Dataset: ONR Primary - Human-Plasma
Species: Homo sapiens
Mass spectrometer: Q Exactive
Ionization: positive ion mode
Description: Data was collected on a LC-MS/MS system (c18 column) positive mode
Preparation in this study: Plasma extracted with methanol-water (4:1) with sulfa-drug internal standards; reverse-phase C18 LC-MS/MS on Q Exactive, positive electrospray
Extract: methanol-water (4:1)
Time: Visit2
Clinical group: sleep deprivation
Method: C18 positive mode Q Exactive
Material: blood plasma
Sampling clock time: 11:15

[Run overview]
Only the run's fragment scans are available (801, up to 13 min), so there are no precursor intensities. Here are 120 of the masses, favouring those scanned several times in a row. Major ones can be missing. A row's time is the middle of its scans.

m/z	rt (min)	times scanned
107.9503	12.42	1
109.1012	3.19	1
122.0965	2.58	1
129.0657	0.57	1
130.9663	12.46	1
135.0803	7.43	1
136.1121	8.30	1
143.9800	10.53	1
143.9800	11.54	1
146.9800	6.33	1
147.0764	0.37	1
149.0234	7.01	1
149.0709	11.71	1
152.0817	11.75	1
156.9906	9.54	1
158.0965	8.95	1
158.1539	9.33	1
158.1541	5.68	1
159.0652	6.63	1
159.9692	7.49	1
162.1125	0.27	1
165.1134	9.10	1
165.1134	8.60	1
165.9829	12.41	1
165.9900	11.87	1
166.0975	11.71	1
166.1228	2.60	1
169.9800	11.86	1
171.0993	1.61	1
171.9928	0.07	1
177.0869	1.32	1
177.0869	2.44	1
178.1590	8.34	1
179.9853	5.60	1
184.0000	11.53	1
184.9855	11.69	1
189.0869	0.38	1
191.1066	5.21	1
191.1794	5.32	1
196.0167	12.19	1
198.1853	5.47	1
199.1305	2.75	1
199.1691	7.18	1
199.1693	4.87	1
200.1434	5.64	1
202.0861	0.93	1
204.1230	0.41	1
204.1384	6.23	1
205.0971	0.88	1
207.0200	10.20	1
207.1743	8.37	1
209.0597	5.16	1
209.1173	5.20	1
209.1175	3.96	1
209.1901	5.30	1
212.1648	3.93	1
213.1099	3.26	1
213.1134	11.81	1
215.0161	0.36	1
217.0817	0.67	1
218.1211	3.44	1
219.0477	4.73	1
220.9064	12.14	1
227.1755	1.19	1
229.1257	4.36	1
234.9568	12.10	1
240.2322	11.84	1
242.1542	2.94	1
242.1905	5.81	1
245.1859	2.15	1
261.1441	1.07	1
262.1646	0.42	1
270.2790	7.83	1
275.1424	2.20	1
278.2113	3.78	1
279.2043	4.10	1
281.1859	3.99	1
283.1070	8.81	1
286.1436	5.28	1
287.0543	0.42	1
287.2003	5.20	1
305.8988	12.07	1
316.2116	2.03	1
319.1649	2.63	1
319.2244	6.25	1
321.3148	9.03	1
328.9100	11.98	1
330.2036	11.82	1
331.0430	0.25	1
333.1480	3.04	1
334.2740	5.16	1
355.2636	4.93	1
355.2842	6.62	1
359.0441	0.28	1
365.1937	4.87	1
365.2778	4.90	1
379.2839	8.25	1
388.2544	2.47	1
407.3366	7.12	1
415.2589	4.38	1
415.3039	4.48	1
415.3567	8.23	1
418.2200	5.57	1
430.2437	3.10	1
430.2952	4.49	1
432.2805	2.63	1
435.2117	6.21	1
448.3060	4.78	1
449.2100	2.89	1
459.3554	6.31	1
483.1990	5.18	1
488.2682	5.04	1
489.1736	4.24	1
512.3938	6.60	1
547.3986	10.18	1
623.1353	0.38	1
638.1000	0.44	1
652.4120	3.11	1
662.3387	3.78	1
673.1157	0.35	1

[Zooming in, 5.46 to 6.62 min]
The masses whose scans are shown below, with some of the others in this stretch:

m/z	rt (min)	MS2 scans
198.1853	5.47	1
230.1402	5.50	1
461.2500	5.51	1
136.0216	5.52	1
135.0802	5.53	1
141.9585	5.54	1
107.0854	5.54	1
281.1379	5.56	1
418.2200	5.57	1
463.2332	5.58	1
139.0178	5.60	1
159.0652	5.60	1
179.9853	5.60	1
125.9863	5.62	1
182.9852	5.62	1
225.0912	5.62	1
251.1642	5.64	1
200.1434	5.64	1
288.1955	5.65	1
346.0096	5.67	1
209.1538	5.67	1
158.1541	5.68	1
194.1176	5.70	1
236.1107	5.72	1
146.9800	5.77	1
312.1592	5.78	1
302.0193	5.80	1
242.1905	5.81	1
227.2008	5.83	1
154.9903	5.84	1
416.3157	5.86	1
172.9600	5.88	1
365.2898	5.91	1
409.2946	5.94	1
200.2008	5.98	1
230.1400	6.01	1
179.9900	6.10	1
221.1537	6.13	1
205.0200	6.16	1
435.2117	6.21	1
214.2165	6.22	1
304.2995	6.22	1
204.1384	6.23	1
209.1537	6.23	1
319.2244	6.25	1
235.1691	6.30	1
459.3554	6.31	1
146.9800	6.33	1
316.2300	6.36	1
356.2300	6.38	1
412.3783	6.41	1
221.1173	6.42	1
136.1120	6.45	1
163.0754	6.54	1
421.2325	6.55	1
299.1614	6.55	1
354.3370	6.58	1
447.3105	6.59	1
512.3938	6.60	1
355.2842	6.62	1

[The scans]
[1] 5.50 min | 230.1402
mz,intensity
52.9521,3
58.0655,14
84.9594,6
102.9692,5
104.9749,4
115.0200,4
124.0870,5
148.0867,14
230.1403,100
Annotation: C12H16N5+; most likely C12H15N5 as [M+H]+. No structure assigned. A better scan would help confirm this.
Assigned peaks: 230.1403 = C12H16N5+ precursor | 148.0867 = C8H10N3+ loss of C4H6N2 | 124.0870 = C6H10N3+ | 58.0655 = C3H8N+

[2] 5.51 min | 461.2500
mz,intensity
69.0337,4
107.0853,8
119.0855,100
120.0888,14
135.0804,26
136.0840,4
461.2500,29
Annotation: Tentative composition C24H38NaO7+. A better scan would help confirm this.
Assigned peaks: 461.2500 = C24H38NaO7+ precursor | 135.0804 = C9H11O+ | 119.0855 = C9H11+ | 107.0853 = C8H11+

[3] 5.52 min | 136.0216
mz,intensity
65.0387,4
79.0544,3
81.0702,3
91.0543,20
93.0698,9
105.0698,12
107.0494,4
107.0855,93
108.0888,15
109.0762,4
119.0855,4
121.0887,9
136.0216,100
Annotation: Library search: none. No confident formula.

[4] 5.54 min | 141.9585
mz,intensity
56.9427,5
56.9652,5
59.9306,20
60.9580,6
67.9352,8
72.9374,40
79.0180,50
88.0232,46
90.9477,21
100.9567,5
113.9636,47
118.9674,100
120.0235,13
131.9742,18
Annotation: Likely inorganic or metal-containing ion.

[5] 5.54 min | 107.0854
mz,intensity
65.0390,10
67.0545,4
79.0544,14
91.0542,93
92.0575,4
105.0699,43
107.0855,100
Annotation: The ion is C8H11+.
Assigned peaks: 107.0855 = C8H11+ precursor | 91.0542 = C7H7+ loss of CH4 | 79.0544 = C6H7+ loss of C2H4 | 67.0545 = C5H7+ loss of C3H4 | 65.0390 = C5H5+ loss of C3H6

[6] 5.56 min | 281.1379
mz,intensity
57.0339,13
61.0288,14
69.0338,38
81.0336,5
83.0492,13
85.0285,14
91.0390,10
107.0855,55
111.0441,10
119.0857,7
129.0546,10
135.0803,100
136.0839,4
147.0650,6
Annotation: The ion is C15H21O5+.
Assigned peaks: 147.0650 = C6H11O4+ | 135.0803 = C9H11O+ | 129.0546 = C6H9O3+ | 119.0857 = C9H11+ | 111.0441 = C6H7O2+ | 107.0855 = C8H11+ | 91.0390 = C3H7O3+ | 85.0285 = C4H5O2+ | 83.0492 = C5H7O+ | 81.0336 = C5H5O+ | 69.0338 = C4H5O+ | 61.0288 = C2H5O2+ | 57.0339 = C3H5O+
Candidates for C15H22O6 [M+H-H2O]+, with the chance of each: Cc1ccc(C2OC(CO)C(O)C(C(O)CO)O2)cc1C 27% | Cc1ccc(C2OCC(O)C(C(O)C(O)CO)O2)cc1C 9% | Cc1ccc(C2OCC(O)C(C(O)C(O)CO)O2)c(C)c1 7% | something else 57%

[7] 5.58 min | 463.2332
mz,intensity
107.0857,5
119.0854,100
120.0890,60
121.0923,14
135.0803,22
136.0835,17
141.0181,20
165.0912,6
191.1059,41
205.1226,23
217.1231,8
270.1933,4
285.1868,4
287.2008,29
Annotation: Tentative composition C25H35O8+. A better scan would help confirm this.
Assigned peaks: 287.2008 = C19H27O2+ | 217.1231 = C14H17O2+ | 205.1226 = C13H17O2+ | 191.1059 = C12H15O2+ | 165.0912 = C10H13O2+ | 141.0181 = C6H5O4+ | 135.0803 = C9H11O+ | 119.0854 = C9H11+ | 107.0857 = C8H11+

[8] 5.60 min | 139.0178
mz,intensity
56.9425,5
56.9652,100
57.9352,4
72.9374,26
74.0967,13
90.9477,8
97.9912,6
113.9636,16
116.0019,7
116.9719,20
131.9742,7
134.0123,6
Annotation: Likely inorganic or metal-containing ion.

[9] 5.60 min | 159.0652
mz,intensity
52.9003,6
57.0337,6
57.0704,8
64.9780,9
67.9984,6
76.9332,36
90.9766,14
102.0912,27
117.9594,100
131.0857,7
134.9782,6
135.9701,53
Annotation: Likely inorganic or metal-containing ion. A better scan would help confirm this.

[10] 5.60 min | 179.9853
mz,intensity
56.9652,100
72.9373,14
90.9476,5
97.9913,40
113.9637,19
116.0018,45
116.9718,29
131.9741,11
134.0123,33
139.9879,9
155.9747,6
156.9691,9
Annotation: Likely inorganic or metal-containing ion.

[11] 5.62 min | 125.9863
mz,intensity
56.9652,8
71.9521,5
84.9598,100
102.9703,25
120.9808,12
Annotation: Reads as calcium adduct ion (CaC3H4NO2+).

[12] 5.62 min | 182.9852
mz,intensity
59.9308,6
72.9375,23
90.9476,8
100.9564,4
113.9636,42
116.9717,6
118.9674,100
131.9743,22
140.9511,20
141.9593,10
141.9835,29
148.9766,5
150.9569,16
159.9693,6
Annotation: Likely inorganic or metal-containing ion.

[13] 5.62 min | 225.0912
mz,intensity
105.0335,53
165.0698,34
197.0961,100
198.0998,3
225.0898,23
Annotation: Tentatively methyl 2-hydroxy-2,2-diphenylacetate, COC(=O)C(O)(c1ccccc1)c1ccccc1 (C15H14O3, [M+H-H2O]+).
Assigned peaks: 225.0898 = C15H13O2+ precursor | 197.0961 = C14H13O+ loss of CO | 165.0698 = C13H9+ loss of C2H4O2 | 105.0335 = C7H5O+
Candidates for C15H14O3 [M+H-H2O]+, with the chance of each: methyl 2-hydroxy-2,2-diphenylacetate, COC(=O)C(O)(c1ccccc1)c1ccccc1 68% | something else 32%

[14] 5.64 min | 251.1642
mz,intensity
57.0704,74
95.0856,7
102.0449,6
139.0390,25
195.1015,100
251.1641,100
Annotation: Tentatively 3,5-Di-Tert-Butyl-4-Hydroxybenzoic Acid, CC(C)(C)c1cc(C(=O)O)cc(C(C)(C)C)c1O (C15H22O3, [M+H]+). Likely class: Benzene and substituted derivatives.
Assigned peaks: 251.1641 = C15H23O3+ precursor | 195.1015 = C11H15O3+ loss of C4H8 | 139.0390 = C7H7O3+ | 95.0856 = C7H11+ | 57.0704 = C4H9+
Candidates for C15H22O3 [M+H]+, with the chance of each: 3,5-Di-Tert-Butyl-4-Hydroxybenzoic Acid, CC(C)(C)c1cc(C(=O)O)cc(C(C)(C)C)c1O 54% | something else 46%

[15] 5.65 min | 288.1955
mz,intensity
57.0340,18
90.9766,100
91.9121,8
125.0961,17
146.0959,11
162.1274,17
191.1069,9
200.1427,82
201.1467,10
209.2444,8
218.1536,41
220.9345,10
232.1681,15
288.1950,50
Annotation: Tentative composition C18H26NO2+. A better scan would help confirm this.
Assigned peaks: 288.1950 = C18H26NO2+ precursor | 218.1536 = C14H20NO+ loss of C4H6O | 200.1427 = C14H18N+ loss of C4H8O2 | 191.1069 = C12H15O2+ loss of C6H11N | 162.1274 = C11H16N+ | 146.0959 = C10H12N+ | 125.0961 = C8H13O+ | 57.0340 = C3H5O+

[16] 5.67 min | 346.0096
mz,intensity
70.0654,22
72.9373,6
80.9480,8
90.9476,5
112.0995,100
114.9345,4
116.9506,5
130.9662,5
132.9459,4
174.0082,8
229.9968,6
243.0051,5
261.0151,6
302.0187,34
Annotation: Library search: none. No confident formula. Mass differences fit CO2 to 302.0187. Fragments with one fitting formula: 70.0654 C4H8N+.

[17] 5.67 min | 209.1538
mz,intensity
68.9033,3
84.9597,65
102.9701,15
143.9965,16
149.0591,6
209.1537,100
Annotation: Tentative composition C13H21O2+. A better scan would help confirm this.

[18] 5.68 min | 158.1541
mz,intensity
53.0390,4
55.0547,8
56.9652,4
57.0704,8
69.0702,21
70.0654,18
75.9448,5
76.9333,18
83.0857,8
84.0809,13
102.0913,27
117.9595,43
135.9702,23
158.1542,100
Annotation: Tentative composition C9H20NO+.
Assigned peaks: 158.1542 = C9H20NO+ precursor | 102.0913 = C5H12NO+ loss of C4H8 | 84.0809 = C5H10N+ loss of C4H10O | 83.0857 = C6H11+ loss of C3H9NO | 70.0654 = C4H8N+ loss of C5H12O | 69.0702 = C5H9+ loss of C4H11NO | 57.0704 = C4H9+ | 55.0547 = C4H7+ | 53.0390 = C4H5+

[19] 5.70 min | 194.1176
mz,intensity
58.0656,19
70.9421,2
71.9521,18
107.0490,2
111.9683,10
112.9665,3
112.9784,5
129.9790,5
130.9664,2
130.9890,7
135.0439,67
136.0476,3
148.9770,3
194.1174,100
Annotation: C11H16NO2+; most likely C11H16NO2 as [M]+. No structure assigned.
Assigned peaks: 194.1174 = C11H16NO2+ precursor | 135.0439 = C8H7O2+ loss of C3H9N | 58.0656 = C3H8N+
Candidates for C11H16NO2 [M]+, with the chance of each: (4-carboxyphenyl)methyl-trimethylazanium, C[N+](C)(C)Cc1ccc(C(=O)O)cc1 48% | (3-carboxyphenyl)methyl-trimethylazanium, C[N+](C)(C)Cc1cccc(C(=O)O)c1 3% | something else 49%

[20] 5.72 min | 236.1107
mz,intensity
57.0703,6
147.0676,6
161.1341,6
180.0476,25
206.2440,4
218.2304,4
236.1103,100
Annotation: Tentative composition C13H18NOS+.
Assigned peaks: 236.1103 = C13H18NOS+ precursor | 180.0476 = C9H10NOS+ loss of C4H8 | 147.0676 = C9H9NO+• | 57.0703 = C4H9+

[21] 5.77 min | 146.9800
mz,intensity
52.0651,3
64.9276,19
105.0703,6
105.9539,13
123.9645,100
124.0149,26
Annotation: Likely inorganic or metal-containing ion. A better scan would help confirm this.

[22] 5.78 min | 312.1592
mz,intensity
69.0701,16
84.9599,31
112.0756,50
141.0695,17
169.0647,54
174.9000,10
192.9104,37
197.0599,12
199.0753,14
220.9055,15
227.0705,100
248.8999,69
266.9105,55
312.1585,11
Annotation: [M+H]+ of C19H21NO3, probably Piperettine, O=C(C=CC=CC=Cc1ccc2c(c1)OCO2)N1CCCCC1. Likely class: Benzodioxoles. A better scan would help confirm this.
Assigned peaks: 312.1585 = C19H22NO3+ precursor | 227.0705 = C14H11O3+ (piece *C(=O)C=CC=CC=Cc1ccc2c(c1)OCO2) | 199.0753 = C13H11O2+ (piece *C=CC=CC=Cc1ccc2c(c1)OCO2) | 197.0599 = C13H9O2+ | 169.0647 = C12H9O+ | 141.0695 = C11H9+ | 112.0756 = C6H10NO+ (piece *C(=O)N1CCCCC1) | 69.0701 = C5H9+
Candidates for C19H21NO3 [M+H]+, with the chance of each: Piperettine, O=C(C=CC=CC=Cc1ccc2c(c1)OCO2)N1CCCCC1 71% | something else 29%

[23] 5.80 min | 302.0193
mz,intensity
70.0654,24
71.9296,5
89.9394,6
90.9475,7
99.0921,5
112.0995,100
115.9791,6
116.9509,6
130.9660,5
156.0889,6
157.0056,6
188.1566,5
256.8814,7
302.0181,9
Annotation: Likely inorganic or metal-containing ion. A better scan would help confirm this.

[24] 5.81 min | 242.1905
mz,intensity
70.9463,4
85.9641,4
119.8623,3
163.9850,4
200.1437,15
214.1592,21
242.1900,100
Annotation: The ion is C17H24N+.
Assigned peaks: 242.1900 = C17H24N+ precursor | 214.1592 = C15H20N+ loss of C2H4 | 200.1437 = C14H18N+ loss of C3H6
Candidates for C17H23N [M+H]+, with the chance of each: CC(C)C=Cc1cc2c3c(c1)CCCN3CCC2 9% | C=CCC1NC2(CCCCC2)Cc2ccccc21 5% | CC=CC(=CCCC)c1cnc(C=CC)c(C)c1 4% | something else 82%

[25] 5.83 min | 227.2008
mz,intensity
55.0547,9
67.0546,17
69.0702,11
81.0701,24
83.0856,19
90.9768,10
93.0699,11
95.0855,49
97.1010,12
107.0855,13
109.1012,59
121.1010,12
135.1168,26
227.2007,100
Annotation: C14H27O2+; most likely C14H26O2 as [M+H]+. No structure assigned.
Assigned peaks: 227.2007 = C14H27O2+ precursor | 121.1010 = C9H13+ | 109.1012 = C8H13+ | 107.0855 = C8H11+ | 97.1010 = C7H13+ | 95.0855 = C7H11+ | 93.0699 = C7H9+ | 83.0856 = C6H11+ | 81.0701 = C6H9+ | 69.0702 = C5H9+ | 67.0546 = C5H7+ | 55.0547 = C4H7+
Candidates for C14H26O2 [M+H]+, with the chance of each: oxacyclopentadecan-8-one, O=C1CCCCCCCOCCCCCC1 6% | 14-hydroxytetradec-9-en-2-one, CC(=O)CCCCCCC=CCCCCO 5% | tetradeca-5,9-diene-1,14-diol, OCCCCC=CCCC=CCCCCO 4% | something else 85%

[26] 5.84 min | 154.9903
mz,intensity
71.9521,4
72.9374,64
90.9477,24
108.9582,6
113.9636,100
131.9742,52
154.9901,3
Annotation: Likely inorganic or metal-containing ion.

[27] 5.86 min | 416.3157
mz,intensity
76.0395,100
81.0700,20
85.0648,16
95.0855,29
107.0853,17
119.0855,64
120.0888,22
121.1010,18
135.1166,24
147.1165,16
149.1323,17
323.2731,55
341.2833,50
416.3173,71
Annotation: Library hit: Glycolithocholic acid; C26H43NO4; [M+H-H2O]+; OC1CCC2(C)C(CCC3C2CCC2(C)C(C(C)CCC(=O)NCC(=O)O)CCC32)C1. Compound class: Lipids and lipid-like molecules > Steroids and steroid derivatives.
Assigned peaks: 416.3173 = C26H42NO3+ precursor | 341.2833 = C24H37O+ loss of C2H5NO2 | 323.2731 = C24H35+ loss of C2H7NO3 | 149.1323 = C11H17+ | 147.1165 = C11H15+ | 135.1166 = C10H15+ | 121.1010 = C9H13+ | 119.0855 = C9H11+ | 107.0853 = C8H11+ | 95.0855 = C7H11+ | 85.0648 = C5H9O+ | 81.0700 = C6H9+ | 76.0395 = C2H6NO2+

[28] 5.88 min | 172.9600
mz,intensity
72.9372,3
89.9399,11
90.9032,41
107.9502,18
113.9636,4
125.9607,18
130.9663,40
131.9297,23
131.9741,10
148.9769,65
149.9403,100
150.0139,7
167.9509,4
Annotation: Likely inorganic or metal-containing ion.

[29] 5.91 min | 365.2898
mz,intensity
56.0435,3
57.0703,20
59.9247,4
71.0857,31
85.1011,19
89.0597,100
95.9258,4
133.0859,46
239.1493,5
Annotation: C19H41O6+; most likely C19H40O6 as [M+H]+. No structure assigned. Likely class: Organooxygen compounds.
Assigned peaks: 239.1493 = C10H23O6+ | 133.0859 = C6H13O3+ | 89.0597 = C4H9O2+ | 85.1011 = C6H13+ | 71.0857 = C5H11+ | 57.0703 = C4H9+

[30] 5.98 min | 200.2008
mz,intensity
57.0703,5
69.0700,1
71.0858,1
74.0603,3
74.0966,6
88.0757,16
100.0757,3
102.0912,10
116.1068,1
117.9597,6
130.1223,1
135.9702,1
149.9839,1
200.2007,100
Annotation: C12H26NO+; most likely C12H25NO as [M+H]+. No structure assigned.
Assigned peaks: 200.2007 = C12H26NO+ precursor | 130.1223 = C7H16NO+ loss of C5H10 | 116.1068 = C6H14NO+ loss of C6H12 | 102.0912 = C5H12NO+ loss of C7H14 | 100.0757 = C5H10NO+ | 88.0757 = C4H10NO+ | 74.0966 = C4H12N+ | 74.0603 = C3H8NO+ | 71.0858 = C5H11+ | 69.0700 = C5H9+ | 57.0703 = C4H9+
Candidates for C12H25NO [M+H]+, with the chance of each: N,N-diethyloctanamide, CCCCCCCC(=O)N(CC)CC 9% | Dodecanamide, CCCCCCCCCCCC(N)=O 7% | something else 84%

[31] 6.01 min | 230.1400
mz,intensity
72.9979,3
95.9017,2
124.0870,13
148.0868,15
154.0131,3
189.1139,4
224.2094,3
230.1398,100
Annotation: The ion is C12H16N5+.
Assigned peaks: 230.1398 = C12H16N5+ precursor | 189.1139 = C10H13N4+ loss of C2H3N | 148.0868 = C8H10N3+ loss of C4H6N2 | 124.0870 = C6H10N3+

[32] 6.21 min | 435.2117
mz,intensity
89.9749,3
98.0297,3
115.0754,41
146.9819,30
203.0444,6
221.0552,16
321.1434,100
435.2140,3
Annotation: C18H37NaO8P+; most likely C18H37O8P as [M+Na]+. No structure assigned. Likely class: Organic phosphoric acids and derivatives.
Assigned peaks: 435.2140 = C18H37NaO8P+ precursor | 321.1434 = C12H27NaO6P+ | 221.0552 = C6H15NaO5P+ | 203.0444 = C6H13NaO4P+ | 146.9819 = C2H5NaO4P+ | 115.0754 = C6H11O2+
Candidates for C18H37O8P [M+Na]+, with the chance of each: bis(2-butoxyethyl) 2-(4-oxobutoxy)ethyl phosphate, CCCCOCCOP(=O)(OCCOCCCC)OCCOCCCC=O 11% | CCCCOCCOP(=O)(OCCOCCCC)OCCOC(=O)CCC (in silico) 8% | CCCCOCCOP(=O)(OCCOCCCC)OCCOC(=O)C(C)C (in silico) 3% | something else 78%

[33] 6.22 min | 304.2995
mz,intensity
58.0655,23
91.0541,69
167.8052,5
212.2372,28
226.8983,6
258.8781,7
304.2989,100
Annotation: [M]+ of C21H38N: Benzododecinium, CCCCCCCCCCCC[N+](C)(C)Cc1ccccc1, or an isomer much like it.
Assigned peaks: 304.2989 = C21H38N+ precursor | 212.2372 = C14H30N+ loss of C7H8 | 91.0541 = C7H7+ | 58.0655 = C3H8N+

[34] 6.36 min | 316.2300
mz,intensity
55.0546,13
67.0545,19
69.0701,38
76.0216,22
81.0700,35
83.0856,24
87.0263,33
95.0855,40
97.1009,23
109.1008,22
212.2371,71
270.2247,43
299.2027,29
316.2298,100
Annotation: C17H34NO2S+; most likely C17H33NO2S as [M+H]+. No structure assigned.
Assigned peaks: 316.2298 = C17H34NO2S+ precursor | 299.2027 = C17H31O2S+ loss of NH3 | 270.2247 = C16H32NS+ loss of CH2O2 | 212.2371 = C14H30N+ | 109.1008 = C8H13+ | 97.1009 = C7H13+ | 95.0855 = C7H11+ | 87.0263 = C4H7S+ | 83.0856 = C6H11+ | 81.0700 = C6H9+ | 76.0216 = C2H6NS+ | 69.0701 = C5H9+ | 67.0545 = C5H7+ | 55.0546 = C4H7+
Candidates for C17H33NO2S [M+H]+, with the chance of each: 2-tridecyl-1,3-thiazolidine-4-carboxylic acid, CCCCCCCCCCCCCC1NC(C(=O)O)CS1 42% | something else 58%

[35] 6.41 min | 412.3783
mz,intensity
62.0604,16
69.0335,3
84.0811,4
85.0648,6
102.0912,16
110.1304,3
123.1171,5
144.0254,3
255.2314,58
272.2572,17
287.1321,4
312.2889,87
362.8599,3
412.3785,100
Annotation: C25H50NO3+; most likely C25H49NO3 as [M+H]+. No structure assigned.
Assigned peaks: 412.3785 = C25H50NO3+ precursor | 312.2889 = C19H38NO2+ | 255.2314 = C16H31O2+ | 123.1171 = C9H15+ | 102.0912 = C5H12NO+ | 85.0648 = C5H9O+ | 84.0811 = C5H10N+ | 62.0604 = C2H8NO+
Candidates for C25H49NO3 [M+H]+, with the chance of each: CCCCCCCCCCCCCC(=O)OCCN1C(C)(C)CC(O)CC1(C)C (in silico) 18% | something else 82%

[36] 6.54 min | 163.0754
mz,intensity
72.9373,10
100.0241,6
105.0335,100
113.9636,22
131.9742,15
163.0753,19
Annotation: The ion is C10H11O2+.
Assigned peaks: 163.0753 = C10H11O2+ precursor | 105.0335 = C7H5O+ loss of C3H6O

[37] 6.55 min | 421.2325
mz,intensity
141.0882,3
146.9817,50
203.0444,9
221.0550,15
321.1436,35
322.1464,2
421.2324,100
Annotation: C18H39NaO7P+; most likely C18H39O7P as [M+Na]+. No structure assigned. Likely class: Organic phosphoric acids and derivatives.
Assigned peaks: 421.2324 = C18H39NaO7P+ precursor | 321.1436 = C12H27NaO6P+ | 221.0550 = C6H15NaO5P+ | 203.0444 = C6H13NaO4P+ | 146.9817 = C2H5NaO4P+ | 141.0882 = C6H14NaO2+
Candidates for C18H39O7P [M+Na]+, with the chance of each: Tri(butoxyethyl)phosphate, CCCCOCCOP(=O)(OCCOCCCC)OCCOCCCC 17% | something else 83%

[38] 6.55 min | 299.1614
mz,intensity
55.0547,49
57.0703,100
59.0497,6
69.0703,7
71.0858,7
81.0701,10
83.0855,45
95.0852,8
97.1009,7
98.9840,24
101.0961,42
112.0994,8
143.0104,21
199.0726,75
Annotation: Neutral formula C12H27O6P ([M+H]+); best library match Bis(2-butoxyethyl) hydrogen phosphate, SMILES C(CCC)OCCOP(=O)(O)OCCOCCCC. Stereochemistry is not determined.
Assigned peaks: 199.0726 = C6H16O5P+ (piece *OP(=O)(O)OCCOCCCC) | 143.0104 = C2H8O5P+ | 101.0961 = C6H13O+ (piece *CCOCCCC) | 98.9840 = H4O4P+ | 83.0855 = C6H11+ | 59.0497 = C3H7O+ | 57.0703 = C4H9+ (piece *CCCC) | 55.0547 = C4H7+

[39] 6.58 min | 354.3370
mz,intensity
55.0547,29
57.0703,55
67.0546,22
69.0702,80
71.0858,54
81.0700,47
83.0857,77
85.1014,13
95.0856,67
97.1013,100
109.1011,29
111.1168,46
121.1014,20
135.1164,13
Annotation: The ion is C22H44NO2+. Likely class: Fatty Acyls.
Assigned peaks: 135.1164 = C10H15+ | 121.1014 = C9H13+ | 111.1168 = C8H15+ | 109.1011 = C8H13+ | 97.1013 = C7H13+ | 95.0856 = C7H11+ | 85.1014 = C6H13+ | 83.0857 = C6H11+ | 81.0700 = C6H9+ | 71.0858 = C5H11+ | 69.0702 = C5H9+ | 67.0546 = C5H7+ | 57.0703 = C4H9+ | 55.0547 = C4H7+

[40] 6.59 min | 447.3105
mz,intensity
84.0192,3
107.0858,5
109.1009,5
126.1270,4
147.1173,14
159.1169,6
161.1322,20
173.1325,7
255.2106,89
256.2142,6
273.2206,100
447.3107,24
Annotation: The ion is C27H43O5+. Likely class: Steroids and steroid derivatives.
Assigned peaks: 447.3107 = C27H43O5+ precursor | 273.2206 = C19H29O+ | 255.2106 = C19H27+ | 173.1325 = C13H17+ | 161.1322 = C12H17+ | 159.1169 = C12H15+ | 147.1173 = C11H15+ | 109.1009 = C8H13+ | 107.0858 = C8H11+

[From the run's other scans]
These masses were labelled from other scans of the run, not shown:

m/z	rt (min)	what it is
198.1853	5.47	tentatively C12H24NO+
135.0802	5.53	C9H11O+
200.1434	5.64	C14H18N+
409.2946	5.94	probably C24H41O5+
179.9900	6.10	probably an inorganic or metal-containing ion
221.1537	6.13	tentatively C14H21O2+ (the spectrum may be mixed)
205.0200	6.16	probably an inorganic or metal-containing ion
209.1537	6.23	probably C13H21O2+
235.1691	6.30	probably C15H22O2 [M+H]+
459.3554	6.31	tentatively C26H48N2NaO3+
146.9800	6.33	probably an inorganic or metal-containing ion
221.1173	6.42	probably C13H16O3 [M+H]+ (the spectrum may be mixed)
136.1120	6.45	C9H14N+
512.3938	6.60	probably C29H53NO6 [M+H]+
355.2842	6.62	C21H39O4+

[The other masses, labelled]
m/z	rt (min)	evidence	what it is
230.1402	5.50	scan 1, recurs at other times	probably C12H15N5 [M+H]+ (perhaps background, or a peak's tail)
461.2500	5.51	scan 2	tentatively C24H38NaO7+
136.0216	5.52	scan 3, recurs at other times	unassigned (perhaps background, or a peak's tail)
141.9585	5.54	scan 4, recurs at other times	probably an inorganic or metal-containing ion (perhaps background, or a peak's tail)
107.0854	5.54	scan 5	C8H11+
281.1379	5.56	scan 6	C15H21O5+
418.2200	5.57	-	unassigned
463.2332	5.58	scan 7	tentatively C25H35O8+
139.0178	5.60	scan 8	probably an inorganic or metal-containing ion
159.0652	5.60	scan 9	probably an inorganic or metal-containing ion
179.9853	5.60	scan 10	probably an inorganic or metal-containing ion
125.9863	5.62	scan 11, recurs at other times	probably a calcium adduct ion (perhaps background, or a peak's tail)
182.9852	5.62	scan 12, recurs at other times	probably an inorganic or metal-containing ion (perhaps background, or a peak's tail)
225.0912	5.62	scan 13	tentatively methyl 2-hydroxy-2,2-diphenylacetate, C15H14O3 [M+H-H2O]+
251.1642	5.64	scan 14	tentatively 3,5-Di-Tert-Butyl-4-Hydroxybenzoic Acid, C15H22O3 [M+H]+, usually a lab contaminant
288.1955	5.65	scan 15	tentatively C18H26NO2+
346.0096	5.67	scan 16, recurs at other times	unassigned (perhaps background, or a peak's tail)
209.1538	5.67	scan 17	tentatively C13H21O2+
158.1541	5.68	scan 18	tentatively C9H20NO+
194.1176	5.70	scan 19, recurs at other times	probably C11H16NO2 [M]+ (perhaps background, or a peak's tail)
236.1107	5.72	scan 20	tentatively C13H18NOS+
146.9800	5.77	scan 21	probably an inorganic or metal-containing ion
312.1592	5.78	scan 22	likely Piperettine, C19H21NO3 [M+H]+
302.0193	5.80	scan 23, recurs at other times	probably an inorganic or metal-containing ion (perhaps background, or a peak's tail)
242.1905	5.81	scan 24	C17H24N+
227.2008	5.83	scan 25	probably C14H26O2 [M+H]+
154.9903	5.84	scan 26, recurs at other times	probably an inorganic or metal-containing ion (perhaps background, or a peak's tail)
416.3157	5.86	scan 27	putatively Glycolithocholic acid, C26H43NO4 [M+H-H2O]+
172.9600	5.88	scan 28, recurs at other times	probably an inorganic or metal-containing ion (perhaps background, or a peak's tail)
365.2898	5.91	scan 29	probably C19H40O6 [M+H]+
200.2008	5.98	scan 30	probably C12H25NO [M+H]+
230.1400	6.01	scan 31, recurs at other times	C12H16N5+ (perhaps background, or a peak's tail)
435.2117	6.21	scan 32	probably C18H37O8P [M+Na]+
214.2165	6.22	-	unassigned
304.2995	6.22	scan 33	Benzododecinium or an isomer, C21H38N [M]+, usually a lab contaminant
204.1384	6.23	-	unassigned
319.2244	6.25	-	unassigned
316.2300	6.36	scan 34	probably C17H33NO2S [M+H]+
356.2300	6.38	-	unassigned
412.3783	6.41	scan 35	probably C25H49NO3 [M+H]+
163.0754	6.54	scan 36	C10H11O2+
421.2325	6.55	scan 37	probably C18H39O7P [M+Na]+
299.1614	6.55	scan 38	putatively Bis(2-butoxyethyl) hydrogen phosphate, C12H27O6P [M+H]+, usually a lab contaminant
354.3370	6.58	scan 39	C22H44NO2+
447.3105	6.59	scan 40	C27H43O5+